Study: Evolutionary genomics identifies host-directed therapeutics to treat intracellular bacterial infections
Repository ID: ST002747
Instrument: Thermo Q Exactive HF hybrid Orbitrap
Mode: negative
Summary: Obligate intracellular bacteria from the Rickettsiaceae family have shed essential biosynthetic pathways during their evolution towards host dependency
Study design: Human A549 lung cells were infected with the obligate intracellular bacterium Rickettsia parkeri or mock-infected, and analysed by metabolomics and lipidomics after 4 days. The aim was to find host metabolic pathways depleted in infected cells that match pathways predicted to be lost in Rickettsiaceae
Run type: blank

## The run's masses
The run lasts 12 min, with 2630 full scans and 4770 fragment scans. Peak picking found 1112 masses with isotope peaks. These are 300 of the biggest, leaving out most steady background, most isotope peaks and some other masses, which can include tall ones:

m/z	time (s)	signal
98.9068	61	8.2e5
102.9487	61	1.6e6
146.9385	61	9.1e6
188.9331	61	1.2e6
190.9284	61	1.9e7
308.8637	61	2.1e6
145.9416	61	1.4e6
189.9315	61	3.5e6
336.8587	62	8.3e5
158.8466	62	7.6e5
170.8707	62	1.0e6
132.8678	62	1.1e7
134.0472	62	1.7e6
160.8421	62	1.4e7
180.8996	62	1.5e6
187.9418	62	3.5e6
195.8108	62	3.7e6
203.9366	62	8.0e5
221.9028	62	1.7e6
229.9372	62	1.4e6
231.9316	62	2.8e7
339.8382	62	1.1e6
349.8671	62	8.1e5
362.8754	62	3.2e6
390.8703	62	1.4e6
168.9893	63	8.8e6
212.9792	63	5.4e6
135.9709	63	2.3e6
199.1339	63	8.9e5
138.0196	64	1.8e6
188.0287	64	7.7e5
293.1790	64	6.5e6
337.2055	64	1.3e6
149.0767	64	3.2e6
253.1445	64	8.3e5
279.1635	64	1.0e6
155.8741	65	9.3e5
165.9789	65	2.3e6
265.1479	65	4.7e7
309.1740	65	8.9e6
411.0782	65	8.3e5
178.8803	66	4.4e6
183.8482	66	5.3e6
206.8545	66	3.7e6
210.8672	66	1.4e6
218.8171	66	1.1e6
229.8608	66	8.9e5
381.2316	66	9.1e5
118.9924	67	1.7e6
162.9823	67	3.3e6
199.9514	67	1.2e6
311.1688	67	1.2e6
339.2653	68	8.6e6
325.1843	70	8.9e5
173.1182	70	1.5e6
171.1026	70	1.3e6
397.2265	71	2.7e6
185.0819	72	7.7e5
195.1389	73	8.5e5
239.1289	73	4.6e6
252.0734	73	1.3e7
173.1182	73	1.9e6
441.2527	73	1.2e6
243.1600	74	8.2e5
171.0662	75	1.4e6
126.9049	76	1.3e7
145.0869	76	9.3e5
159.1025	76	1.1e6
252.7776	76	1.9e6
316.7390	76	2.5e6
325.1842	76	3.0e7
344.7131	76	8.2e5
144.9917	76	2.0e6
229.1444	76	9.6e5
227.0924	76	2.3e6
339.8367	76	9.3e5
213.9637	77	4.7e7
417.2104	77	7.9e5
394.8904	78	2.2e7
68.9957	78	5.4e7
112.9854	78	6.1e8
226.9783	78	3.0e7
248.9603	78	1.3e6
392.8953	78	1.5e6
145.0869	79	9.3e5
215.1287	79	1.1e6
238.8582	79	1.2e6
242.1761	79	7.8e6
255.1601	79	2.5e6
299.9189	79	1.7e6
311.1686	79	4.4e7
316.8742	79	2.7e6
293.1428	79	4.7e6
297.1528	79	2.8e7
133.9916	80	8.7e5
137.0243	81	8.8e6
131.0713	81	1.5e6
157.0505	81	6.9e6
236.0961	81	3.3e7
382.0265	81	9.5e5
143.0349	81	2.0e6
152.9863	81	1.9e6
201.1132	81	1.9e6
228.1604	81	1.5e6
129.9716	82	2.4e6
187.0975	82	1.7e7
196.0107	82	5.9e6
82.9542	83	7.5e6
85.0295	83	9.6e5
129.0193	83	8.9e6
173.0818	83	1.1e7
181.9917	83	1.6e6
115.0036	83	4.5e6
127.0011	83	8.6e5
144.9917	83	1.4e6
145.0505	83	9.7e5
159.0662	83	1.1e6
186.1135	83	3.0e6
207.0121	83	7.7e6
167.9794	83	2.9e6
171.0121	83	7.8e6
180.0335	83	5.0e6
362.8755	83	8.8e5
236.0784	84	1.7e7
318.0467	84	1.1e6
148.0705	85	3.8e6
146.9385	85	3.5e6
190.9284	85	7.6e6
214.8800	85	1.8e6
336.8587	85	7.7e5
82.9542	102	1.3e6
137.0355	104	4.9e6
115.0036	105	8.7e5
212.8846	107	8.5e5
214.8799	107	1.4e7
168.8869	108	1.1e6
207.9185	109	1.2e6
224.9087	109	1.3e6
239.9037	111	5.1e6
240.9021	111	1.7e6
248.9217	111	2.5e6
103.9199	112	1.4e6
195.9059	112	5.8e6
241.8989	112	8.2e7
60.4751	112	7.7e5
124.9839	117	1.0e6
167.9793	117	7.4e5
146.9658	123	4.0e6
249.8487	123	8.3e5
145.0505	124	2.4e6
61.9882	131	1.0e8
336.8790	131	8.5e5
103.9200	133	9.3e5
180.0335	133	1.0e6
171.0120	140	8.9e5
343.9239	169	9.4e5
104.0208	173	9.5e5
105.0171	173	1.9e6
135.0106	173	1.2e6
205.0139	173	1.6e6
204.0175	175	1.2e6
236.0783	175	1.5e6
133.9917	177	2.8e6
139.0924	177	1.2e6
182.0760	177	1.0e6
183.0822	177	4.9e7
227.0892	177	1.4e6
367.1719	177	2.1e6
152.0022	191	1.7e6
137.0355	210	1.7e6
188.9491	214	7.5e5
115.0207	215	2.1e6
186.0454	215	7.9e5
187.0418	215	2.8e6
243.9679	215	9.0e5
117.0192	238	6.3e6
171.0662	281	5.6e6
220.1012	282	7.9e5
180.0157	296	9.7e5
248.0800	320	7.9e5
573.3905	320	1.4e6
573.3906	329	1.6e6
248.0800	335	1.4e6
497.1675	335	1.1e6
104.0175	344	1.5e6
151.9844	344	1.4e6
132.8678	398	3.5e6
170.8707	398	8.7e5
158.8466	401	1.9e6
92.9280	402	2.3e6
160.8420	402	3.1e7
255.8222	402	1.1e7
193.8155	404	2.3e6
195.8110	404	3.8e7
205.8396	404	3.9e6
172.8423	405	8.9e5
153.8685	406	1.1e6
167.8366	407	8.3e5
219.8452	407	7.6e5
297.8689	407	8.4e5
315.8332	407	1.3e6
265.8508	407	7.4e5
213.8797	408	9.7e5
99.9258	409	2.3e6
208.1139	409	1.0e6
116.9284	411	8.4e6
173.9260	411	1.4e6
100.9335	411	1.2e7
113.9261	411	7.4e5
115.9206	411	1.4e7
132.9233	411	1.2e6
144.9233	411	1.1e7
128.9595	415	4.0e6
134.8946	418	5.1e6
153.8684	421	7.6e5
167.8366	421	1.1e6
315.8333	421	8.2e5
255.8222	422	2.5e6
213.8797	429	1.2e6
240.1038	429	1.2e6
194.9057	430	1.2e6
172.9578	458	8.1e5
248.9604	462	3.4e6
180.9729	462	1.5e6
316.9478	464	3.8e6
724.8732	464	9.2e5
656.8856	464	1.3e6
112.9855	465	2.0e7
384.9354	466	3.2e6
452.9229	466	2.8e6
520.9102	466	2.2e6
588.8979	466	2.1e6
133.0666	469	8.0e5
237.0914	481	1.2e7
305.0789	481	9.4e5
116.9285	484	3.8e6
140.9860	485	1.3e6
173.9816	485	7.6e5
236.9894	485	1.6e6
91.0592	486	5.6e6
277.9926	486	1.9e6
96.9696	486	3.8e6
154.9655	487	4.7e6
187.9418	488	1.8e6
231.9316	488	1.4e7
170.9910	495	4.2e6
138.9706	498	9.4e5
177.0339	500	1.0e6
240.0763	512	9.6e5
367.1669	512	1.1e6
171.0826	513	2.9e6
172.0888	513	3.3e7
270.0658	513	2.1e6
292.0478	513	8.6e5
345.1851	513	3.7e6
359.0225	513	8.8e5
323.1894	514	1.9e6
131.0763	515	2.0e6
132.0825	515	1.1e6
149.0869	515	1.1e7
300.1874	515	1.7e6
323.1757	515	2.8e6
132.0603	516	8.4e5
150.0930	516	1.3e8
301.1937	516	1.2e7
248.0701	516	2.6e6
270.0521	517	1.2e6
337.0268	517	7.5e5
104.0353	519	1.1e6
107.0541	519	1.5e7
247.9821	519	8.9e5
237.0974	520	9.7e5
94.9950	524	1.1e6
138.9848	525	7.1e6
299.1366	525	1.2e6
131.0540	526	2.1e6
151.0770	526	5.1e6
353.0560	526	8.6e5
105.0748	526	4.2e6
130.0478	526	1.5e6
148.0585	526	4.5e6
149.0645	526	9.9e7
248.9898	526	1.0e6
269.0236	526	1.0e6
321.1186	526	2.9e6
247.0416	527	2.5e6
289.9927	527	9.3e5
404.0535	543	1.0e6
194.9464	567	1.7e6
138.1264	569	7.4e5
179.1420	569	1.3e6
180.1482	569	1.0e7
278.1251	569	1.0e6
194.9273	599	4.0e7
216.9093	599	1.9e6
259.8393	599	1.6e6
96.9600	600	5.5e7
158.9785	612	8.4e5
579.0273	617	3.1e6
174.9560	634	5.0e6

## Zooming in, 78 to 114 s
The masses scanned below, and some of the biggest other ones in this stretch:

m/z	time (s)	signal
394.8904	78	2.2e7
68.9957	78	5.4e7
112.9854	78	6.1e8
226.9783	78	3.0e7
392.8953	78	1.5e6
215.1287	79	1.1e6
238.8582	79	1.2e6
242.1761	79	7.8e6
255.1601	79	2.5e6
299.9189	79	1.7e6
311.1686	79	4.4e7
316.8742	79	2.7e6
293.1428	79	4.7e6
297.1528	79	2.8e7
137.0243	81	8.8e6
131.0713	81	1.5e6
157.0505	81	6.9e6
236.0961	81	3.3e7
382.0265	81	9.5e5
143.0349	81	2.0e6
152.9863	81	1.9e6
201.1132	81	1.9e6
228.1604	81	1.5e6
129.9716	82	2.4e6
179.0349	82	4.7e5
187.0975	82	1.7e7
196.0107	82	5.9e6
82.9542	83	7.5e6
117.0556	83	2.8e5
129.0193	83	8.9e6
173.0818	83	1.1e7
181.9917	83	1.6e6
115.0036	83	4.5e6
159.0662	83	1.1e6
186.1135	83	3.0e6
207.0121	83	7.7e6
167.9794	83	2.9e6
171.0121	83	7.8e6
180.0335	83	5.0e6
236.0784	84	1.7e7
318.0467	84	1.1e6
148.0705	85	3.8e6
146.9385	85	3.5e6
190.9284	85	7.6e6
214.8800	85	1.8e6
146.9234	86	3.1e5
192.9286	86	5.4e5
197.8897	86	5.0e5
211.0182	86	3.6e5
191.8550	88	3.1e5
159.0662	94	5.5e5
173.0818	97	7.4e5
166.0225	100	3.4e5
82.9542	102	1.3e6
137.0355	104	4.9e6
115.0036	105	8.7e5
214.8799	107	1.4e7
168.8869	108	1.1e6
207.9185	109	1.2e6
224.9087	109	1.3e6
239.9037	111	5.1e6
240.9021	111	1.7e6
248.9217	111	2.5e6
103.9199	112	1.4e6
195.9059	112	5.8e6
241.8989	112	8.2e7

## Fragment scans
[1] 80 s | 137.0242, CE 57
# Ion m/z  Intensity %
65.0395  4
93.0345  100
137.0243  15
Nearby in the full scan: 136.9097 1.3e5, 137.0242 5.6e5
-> Ion formula C7H5O3-; adduct and structure open.
Fragment ions: 137.0243 = C7H5O3- (precursor); 93.0345 = C6H5O- loss of CO2; 65.0395 = C5H5- loss of C2O3

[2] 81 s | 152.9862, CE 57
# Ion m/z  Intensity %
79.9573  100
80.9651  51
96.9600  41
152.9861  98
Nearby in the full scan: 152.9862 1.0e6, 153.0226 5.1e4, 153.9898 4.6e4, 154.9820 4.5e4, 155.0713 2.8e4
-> Ion C3H5O5S-, likely [M-H]- of C3H6O5S; structure open.
Chance of each structure for C3H6O5S [M-H]-: 2-oxopropyl hydrogen sulfate, CC(=O)COS(=O)(=O)O, p=0.15; 2-hydroxy-1-oxopropane-1-sulfonic acid, CC(O)C(=O)S(=O)(=O)O, p=0.14; ethoxy(oxo)methanesulfonic acid, CCOC(=O)S(=O)(=O)O, p=0.05; oxiran-2-ylmethyl hydrogen sulfate, O=S(=O)(O)OCC1CO1, p=0.04; not listed, p=0.62
Fragment ions: 152.9861 = C3H5O5S- (precursor); 96.9600 = HO4S- loss of C3H4O; 80.9651 = HO3S- loss of C3H4O2

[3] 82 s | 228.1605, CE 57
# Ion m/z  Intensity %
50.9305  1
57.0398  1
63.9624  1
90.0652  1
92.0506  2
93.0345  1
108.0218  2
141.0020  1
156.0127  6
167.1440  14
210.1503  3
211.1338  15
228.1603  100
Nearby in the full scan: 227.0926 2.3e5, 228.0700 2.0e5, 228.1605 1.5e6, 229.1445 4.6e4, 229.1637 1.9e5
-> Ion C12H22NO3-, likely [M-H]- of C12H23NO3; structure open. Class: Fatty Acyls.
Chance of each structure for C12H23NO3 [M-H]-: 12-amino-12-oxododecanoic acid, NC(=O)CCCCCCCCCCC(=O)O (in silico), p=0.17; not listed, p=0.83
Fragment ions: 228.1603 = C12H22NO3- (precursor); 211.1338 = C12H19O3- loss of NH3; 210.1503 = C12H20NO2- loss of H2O; 167.1440 = C11H19O- loss of CH3NO2; 108.0218 = C6H4O2-•; 93.0345 = C6H5O-; 92.0506 = C6H6N-

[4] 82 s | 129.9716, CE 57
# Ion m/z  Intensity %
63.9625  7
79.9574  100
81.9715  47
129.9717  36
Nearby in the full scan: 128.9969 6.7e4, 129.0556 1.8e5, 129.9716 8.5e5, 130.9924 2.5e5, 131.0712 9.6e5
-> Reads as inorganic or metal-containing ion.

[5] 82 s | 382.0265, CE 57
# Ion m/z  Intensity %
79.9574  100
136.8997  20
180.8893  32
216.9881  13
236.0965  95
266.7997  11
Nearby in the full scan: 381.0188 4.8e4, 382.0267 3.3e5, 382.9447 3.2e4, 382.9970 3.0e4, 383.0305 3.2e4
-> Reads as inorganic or metal-containing ion.

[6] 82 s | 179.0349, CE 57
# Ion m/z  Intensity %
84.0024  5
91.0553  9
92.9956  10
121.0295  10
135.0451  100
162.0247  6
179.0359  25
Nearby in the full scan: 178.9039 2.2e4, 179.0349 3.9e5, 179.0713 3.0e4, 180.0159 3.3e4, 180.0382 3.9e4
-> Ion C9H7O4-, likely [M-H]- of C9H8O4; structure open.
Chance of each structure for C9H8O4 [M-H]-: Caffeic acid, O=C(O)C=Cc1ccc(O)c(O)c1, p=0.14; Phenylmalonic acid, O=C(O)C(C(=O)O)c1ccccc1, p=0.08; Umbellic acid, O=C(O)C=Cc1ccc(O)cc1O, p=0.05; 3,5-Dihydroxycinnamic acid, O=C(O)C=Cc1cc(O)cc(O)c1, p=0.05; not listed, p=0.68
Fragment ions: 179.0359 = C9H7O4- (precursor); 135.0451 = C8H7O2- loss of CO2; 121.0295 = C7H5O2- loss of C2H2O2; 91.0553 = C7H7- loss of C2O4

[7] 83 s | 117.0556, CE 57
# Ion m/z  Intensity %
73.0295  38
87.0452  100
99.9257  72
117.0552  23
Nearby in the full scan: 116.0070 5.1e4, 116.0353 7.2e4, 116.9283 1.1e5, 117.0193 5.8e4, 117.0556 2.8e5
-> Ion C5H9O3-, likely [M-H]- of C5H10O3; structure open. Class: Organooxygen compounds.
Chance of each structure for C5H10O3 [M-H]-: 3-hydroxy-2,2-dimethylpropanoic acid, CC(C)(CO)C(=O)O, p=0.05; 2-(hydroxymethyl)butanoic acid, CCC(CO)C(=O)O, p=0.05; 3,4-dihydroxy-3-methylbutan-2-one, CC(=O)C(C)(O)CO (in silico), p=0.03; not listed, p=0.87
Fragment ions: 117.0552 = C5H9O3- (precursor); 87.0452 = C4H7O2- loss of CH2O; 73.0295 = C3H5O2- loss of C2H4O

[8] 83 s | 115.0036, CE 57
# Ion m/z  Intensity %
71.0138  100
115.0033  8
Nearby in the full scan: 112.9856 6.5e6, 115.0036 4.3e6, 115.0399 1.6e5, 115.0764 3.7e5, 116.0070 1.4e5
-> Ion C4H3O4-, likely [M-H]- of C4H4O4; structure open.
Chance of each structure for C4H4O4 [M-H]-: Fumaric acid, O=C(O)C=CC(=O)O, p=0.22; 3,4-dioxobutanoic acid, O=CC(=O)CC(=O)O, p=0.05; not listed, p=0.73
Fragment ions: 115.0033 = C4H3O4- (precursor); 71.0138 = C3H3O2- loss of CO2

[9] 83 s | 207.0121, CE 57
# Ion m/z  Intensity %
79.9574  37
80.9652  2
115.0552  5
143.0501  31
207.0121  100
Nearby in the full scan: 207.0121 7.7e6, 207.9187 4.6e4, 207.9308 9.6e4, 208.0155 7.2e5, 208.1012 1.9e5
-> Ion C10H7O3S-, likely [M-H]- of C10H8O3S; structure open.
Fragment ions: 207.0121 = C10H7O3S- (precursor); 143.0501 = C10H7O- loss of O2S; 115.0552 = C9H7- loss of CO3S; 80.9652 = HO3S- loss of C10H6

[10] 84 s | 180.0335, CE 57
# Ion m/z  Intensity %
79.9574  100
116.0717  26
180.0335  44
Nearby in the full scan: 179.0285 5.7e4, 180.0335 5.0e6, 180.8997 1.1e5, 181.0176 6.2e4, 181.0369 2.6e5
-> Ion C5H10NO4S-, likely [M-H]- of C5H11NO4S; structure open.
Chance of each structure for C5H11NO4S [M-H]-: Acamprosate, CC(=O)NCCCS(=O)(=O)O, p=0.14; CC(C)C(N)C(=O)S(=O)(=O)O (in silico), p=0.13; diethylamino(oxo)methanesulfonic acid, CCN(CC)C(=O)S(=O)(=O)O, p=0.07; not listed, p=0.66
Fragment ions: 180.0335 = C5H10NO4S- (precursor); 116.0717 = C5H10NO2- loss of O2S

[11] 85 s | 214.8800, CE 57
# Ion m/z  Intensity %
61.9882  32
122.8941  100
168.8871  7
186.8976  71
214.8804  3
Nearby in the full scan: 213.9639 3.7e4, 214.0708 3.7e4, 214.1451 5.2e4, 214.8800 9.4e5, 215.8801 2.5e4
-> Reads as inorganic or metal-containing ion.

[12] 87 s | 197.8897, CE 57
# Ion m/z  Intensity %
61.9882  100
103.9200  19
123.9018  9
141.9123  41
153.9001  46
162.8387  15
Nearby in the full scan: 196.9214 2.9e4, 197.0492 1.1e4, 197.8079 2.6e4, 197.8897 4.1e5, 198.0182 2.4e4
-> Reads as inorganic or metal-containing ion.

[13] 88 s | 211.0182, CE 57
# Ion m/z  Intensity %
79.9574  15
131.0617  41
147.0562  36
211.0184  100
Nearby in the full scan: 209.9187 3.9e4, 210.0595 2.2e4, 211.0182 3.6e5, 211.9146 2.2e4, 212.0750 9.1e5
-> Ion C8H7N2O3S-, likely [M-H]- of C8H8N2O3S; structure open.
Chance of each structure for C8H8N2O3S [M-H]-: 6-methyl-1H-benzimidazole-2-sulfonic acid, Cc1ccc2nc(S(=O)(=O)O)[nH]c2c1, p=0.06; 4-methyl-1H-benzimidazole-2-sulfonic acid, Cc1cccc2[nH]c(S(=O)(=O)O)nc12, p=0.06; 2-methyl-3H-benzimidazole-5-sulfonic acid, Cc1nc2ccc(S(=O)(=O)O)cc2[nH]1, p=0.04; not listed, p=0.84
Fragment ions: 211.0184 = C8H7N2O3S- (precursor); 147.0562 = C8H7N2O- loss of O2S; 131.0617 = C8H7N2- loss of SO3

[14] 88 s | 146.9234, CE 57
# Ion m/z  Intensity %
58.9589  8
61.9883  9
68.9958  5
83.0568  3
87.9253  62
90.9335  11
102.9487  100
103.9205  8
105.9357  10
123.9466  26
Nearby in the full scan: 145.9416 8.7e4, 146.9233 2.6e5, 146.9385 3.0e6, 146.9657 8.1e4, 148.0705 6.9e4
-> Reads as inorganic or metal-containing ion. The spectrum may be mixed.

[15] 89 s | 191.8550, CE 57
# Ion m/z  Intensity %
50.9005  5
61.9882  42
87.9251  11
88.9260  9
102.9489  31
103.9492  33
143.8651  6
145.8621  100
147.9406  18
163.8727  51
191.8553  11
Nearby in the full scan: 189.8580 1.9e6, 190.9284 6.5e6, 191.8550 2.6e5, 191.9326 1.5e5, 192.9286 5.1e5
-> Reads as inorganic or metal-containing ion.

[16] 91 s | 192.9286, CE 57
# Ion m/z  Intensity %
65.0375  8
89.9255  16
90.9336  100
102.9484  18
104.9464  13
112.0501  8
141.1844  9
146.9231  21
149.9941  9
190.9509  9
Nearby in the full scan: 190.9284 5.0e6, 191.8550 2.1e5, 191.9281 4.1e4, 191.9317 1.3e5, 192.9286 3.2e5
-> Reads as inorganic or metal-containing ion.

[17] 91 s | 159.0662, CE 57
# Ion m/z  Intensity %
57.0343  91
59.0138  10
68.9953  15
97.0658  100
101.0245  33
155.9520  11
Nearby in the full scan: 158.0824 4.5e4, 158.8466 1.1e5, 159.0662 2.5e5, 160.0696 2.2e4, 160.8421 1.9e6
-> Ion formula C7H11O4-; adduct and structure open.
Fragment ions: 101.0245 = C4H5O3- loss of C3H6O; 97.0658 = C6H9O- loss of CH2O3; 59.0138 = C2H3O2- loss of C5H8O2; 57.0343 = C3H5O- loss of C4H6O3

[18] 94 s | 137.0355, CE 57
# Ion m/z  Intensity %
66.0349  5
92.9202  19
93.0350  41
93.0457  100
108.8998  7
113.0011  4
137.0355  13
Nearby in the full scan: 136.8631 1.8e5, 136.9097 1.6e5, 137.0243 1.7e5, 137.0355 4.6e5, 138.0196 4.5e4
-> Ion C6H5N2O2-, likely [M-H]- of C6H6N2O2; structure open.
Chance of each structure for C6H6N2O2 [M-H]-: Urocanic acid, O=C(O)C=Cc1cnc[nH]1, p=0.17; 1H-1,3-diazepine-7-carboxylic acid, O=C(O)C1=CC=CN=CN1, p=0.04; 2-aminonicotinic acid, Nc1ncccc1C(=O)O, p=0.03; not listed, p=0.76
Fragment ions: 137.0355 = C6H5N2O2- (precursor); 93.0457 = C5H5N2- loss of CO2; 66.0349 = C4H4N- loss of C2HNO2

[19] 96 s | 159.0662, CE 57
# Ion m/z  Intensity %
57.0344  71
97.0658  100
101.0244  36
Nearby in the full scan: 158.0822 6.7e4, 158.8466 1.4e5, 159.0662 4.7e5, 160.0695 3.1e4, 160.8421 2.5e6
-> Ion formula C7H11O4-; adduct and structure open.
Fragment ions: 101.0244 = C4H5O3- loss of C3H6O; 97.0658 = C6H9O- loss of CH2O3; 57.0344 = C3H5O- loss of C4H6O3

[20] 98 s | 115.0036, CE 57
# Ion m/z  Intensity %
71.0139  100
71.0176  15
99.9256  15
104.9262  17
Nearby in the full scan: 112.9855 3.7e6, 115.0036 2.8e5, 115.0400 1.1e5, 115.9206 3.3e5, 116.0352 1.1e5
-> Ion formula C4H3O4-; adduct and structure open.
Fragment ions: 71.0139 = C3H3O2- loss of CO2

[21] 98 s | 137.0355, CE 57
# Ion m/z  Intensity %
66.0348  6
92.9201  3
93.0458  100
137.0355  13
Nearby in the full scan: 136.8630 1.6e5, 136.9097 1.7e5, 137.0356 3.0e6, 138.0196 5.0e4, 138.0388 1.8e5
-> Ion C6H5N2O2-, likely [M-H]- of C6H6N2O2; structure open.
Chance of each structure for C6H6N2O2 [M-H]-: Urocanic acid, O=C(O)C=Cc1cnc[nH]1, p=0.22; 2-aminonicotinic acid, Nc1ncccc1C(=O)O, p=0.06; 2-(2H-pyrimidin-5-ylidene)acetic acid, O=C(O)C=C1C=NCN=C1, p=0.05; 1H-1,4-diazepine-2-carboxylic acid, O=C(O)C1=CN=CC=CN1, p=0.04; not listed, p=0.63
Fragment ions: 137.0355 = C6H5N2O2- (precursor); 93.0458 = C5H5N2- loss of CO2; 66.0348 = C4H4N- loss of C2HNO2

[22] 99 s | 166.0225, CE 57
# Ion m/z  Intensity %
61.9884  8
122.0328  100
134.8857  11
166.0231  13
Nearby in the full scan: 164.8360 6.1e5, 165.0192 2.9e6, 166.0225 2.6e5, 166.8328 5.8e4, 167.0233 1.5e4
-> Ion formula C8H5O4-; adduct and structure open. What was isolated is the M+1 isotope of that ion.

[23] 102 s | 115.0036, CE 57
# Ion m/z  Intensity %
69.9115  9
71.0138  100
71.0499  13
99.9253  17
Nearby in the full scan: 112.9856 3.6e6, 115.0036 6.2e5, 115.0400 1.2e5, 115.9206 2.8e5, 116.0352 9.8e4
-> Ion formula C4H3O4-; adduct and structure open.
Fragment ions: 71.0138 = C3H3O2- loss of CO2

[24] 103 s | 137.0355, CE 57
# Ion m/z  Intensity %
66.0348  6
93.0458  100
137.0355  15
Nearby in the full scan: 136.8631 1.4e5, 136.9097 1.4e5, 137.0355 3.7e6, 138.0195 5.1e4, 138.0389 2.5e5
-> Ion C6H5N2O2-, likely [M-H]- of C6H6N2O2; structure open.
Chance of each structure for C6H6N2O2 [M-H]-: Urocanic acid, O=C(O)C=Cc1cnc[nH]1, p=0.22; 2-aminonicotinic acid, Nc1ncccc1C(=O)O, p=0.06; 2-(2H-pyrimidin-5-ylidene)acetic acid, O=C(O)C=C1C=NCN=C1, p=0.05; 1H-1,4-diazepine-2-carboxylic acid, O=C(O)C1=CN=CC=CN1, p=0.04; not listed, p=0.63
Fragment ions: 137.0355 = C6H5N2O2- (precursor); 93.0458 = C5H5N2- loss of CO2; 66.0348 = C4H4N- loss of C2HNO2

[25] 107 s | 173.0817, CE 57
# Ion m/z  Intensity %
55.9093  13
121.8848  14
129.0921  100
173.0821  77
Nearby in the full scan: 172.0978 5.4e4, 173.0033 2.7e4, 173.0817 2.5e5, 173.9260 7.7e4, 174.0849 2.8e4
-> Ion C8H13O4-, likely [M-H]- of C8H14O4; structure open.
Chance of each structure for C8H14O4 [M-H]-: 2-Propylglutaric acid, CCCC(CCC(=O)O)C(=O)O, p=0.28; 2-Ethyladipic acid, CCC(CCCC(=O)O)C(=O)O, p=0.03; not listed, p=0.69
Fragment ions: 173.0821 = C8H13O4- (precursor); 129.0921 = C7H13O2- loss of CO2

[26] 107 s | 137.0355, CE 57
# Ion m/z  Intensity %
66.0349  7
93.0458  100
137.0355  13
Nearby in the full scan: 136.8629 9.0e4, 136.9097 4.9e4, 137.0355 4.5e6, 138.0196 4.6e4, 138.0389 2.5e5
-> Ion C6H5N2O2-, likely [M-H]- of C6H6N2O2; structure open.
Fragment ions: 137.0355 = C6H5N2O2- (precursor); 93.0458 = C5H5N2- loss of CO2; 66.0349 = C4H4N- loss of C2HNO2

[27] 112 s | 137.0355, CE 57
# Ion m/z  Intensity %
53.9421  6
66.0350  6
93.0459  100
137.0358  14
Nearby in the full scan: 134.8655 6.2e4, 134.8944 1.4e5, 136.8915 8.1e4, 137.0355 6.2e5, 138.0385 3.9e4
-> Ion C6H5N2O2-, likely [M-H]- of C6H6N2O2; structure open.
Chance of each structure for C6H6N2O2 [M-H]-: 2-aminonicotinic acid, Nc1ncccc1C(=O)O, p=0.33; Urocanic acid, O=C(O)C=Cc1cnc[nH]1, p=0.07; 6-aminonicotinic acid, Nc1ccc(C(=O)O)cn1, p=0.06; not listed, p=0.54
Fragment ions: 137.0358 = C6H5N2O2- (precursor); 93.0459 = C5H5N2- loss of CO2; 66.0350 = C4H4N- loss of C2HNO2

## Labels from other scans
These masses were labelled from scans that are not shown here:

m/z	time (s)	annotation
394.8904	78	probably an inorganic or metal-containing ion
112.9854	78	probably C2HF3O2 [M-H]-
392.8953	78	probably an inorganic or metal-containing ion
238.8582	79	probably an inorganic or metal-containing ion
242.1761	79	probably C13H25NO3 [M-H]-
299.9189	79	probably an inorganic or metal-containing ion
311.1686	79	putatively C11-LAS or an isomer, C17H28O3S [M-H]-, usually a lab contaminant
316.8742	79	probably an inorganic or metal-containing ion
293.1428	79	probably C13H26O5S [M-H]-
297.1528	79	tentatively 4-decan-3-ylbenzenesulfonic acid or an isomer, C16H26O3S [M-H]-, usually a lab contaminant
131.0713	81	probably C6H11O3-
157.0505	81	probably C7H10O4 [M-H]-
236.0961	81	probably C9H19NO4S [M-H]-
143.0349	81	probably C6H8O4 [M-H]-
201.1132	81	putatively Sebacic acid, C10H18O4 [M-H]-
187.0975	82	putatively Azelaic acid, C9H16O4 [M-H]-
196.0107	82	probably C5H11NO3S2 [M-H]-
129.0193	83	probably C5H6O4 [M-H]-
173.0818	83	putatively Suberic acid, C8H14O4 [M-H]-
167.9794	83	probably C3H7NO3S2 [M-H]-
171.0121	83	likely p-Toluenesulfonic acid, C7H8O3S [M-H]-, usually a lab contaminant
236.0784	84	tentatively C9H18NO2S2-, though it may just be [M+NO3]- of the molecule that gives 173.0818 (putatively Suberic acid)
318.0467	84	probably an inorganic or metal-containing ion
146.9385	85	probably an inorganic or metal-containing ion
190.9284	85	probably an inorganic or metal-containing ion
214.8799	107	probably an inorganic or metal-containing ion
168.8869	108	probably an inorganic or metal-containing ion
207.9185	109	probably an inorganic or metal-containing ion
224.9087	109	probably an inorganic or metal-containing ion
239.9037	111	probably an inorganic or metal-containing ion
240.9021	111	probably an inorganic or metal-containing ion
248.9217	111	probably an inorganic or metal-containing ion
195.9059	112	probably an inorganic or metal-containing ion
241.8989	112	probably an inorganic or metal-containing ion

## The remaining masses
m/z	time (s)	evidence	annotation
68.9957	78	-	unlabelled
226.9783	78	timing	probably [2M-H]- of the molecule that gives 112.9854 (C2HF3O2)
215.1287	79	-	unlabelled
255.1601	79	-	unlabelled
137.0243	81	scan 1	C7H5O3-
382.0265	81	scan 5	probably an inorganic or metal-containing ion
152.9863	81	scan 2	probably C3H6O5S [M-H]-
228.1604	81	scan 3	probably C12H23NO3 [M-H]-
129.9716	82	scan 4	probably an inorganic or metal-containing ion
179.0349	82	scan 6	probably C9H8O4 [M-H]-
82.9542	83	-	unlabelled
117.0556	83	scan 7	probably C5H10O3 [M-H]-
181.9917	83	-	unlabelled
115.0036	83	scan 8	probably C4H4O4 [M-H]-
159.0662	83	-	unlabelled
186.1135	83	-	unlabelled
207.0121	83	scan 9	probably C10H8O3S [M-H]-
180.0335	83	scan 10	probably C5H11NO4S [M-H]-
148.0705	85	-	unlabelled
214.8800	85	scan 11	probably an inorganic or metal-containing ion
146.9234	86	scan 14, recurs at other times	probably an inorganic or metal-containing ion (perhaps background, or a peak's tail)
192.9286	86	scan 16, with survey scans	probably an isotope peak of 190.9284
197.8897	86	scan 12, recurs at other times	probably an inorganic or metal-containing ion (perhaps background, or a peak's tail)
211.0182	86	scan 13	probably C8H8N2O3S [M-H]-
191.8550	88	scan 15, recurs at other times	probably an inorganic or metal-containing ion (perhaps background, or a peak's tail)
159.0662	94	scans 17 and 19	C7H11O4-
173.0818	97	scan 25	probably C8H14O4 [M-H]-
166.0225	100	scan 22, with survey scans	probably an isotope peak of 165.0192
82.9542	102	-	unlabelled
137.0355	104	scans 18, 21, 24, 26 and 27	probably C6H6N2O2 [M-H]-
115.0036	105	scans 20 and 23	C4H3O4-
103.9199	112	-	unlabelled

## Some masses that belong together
- At 78 s, 2 masses probably come from one molecule, C2HF3O2: 112.9854 [M-H]- and 226.9783 [2M-H]-.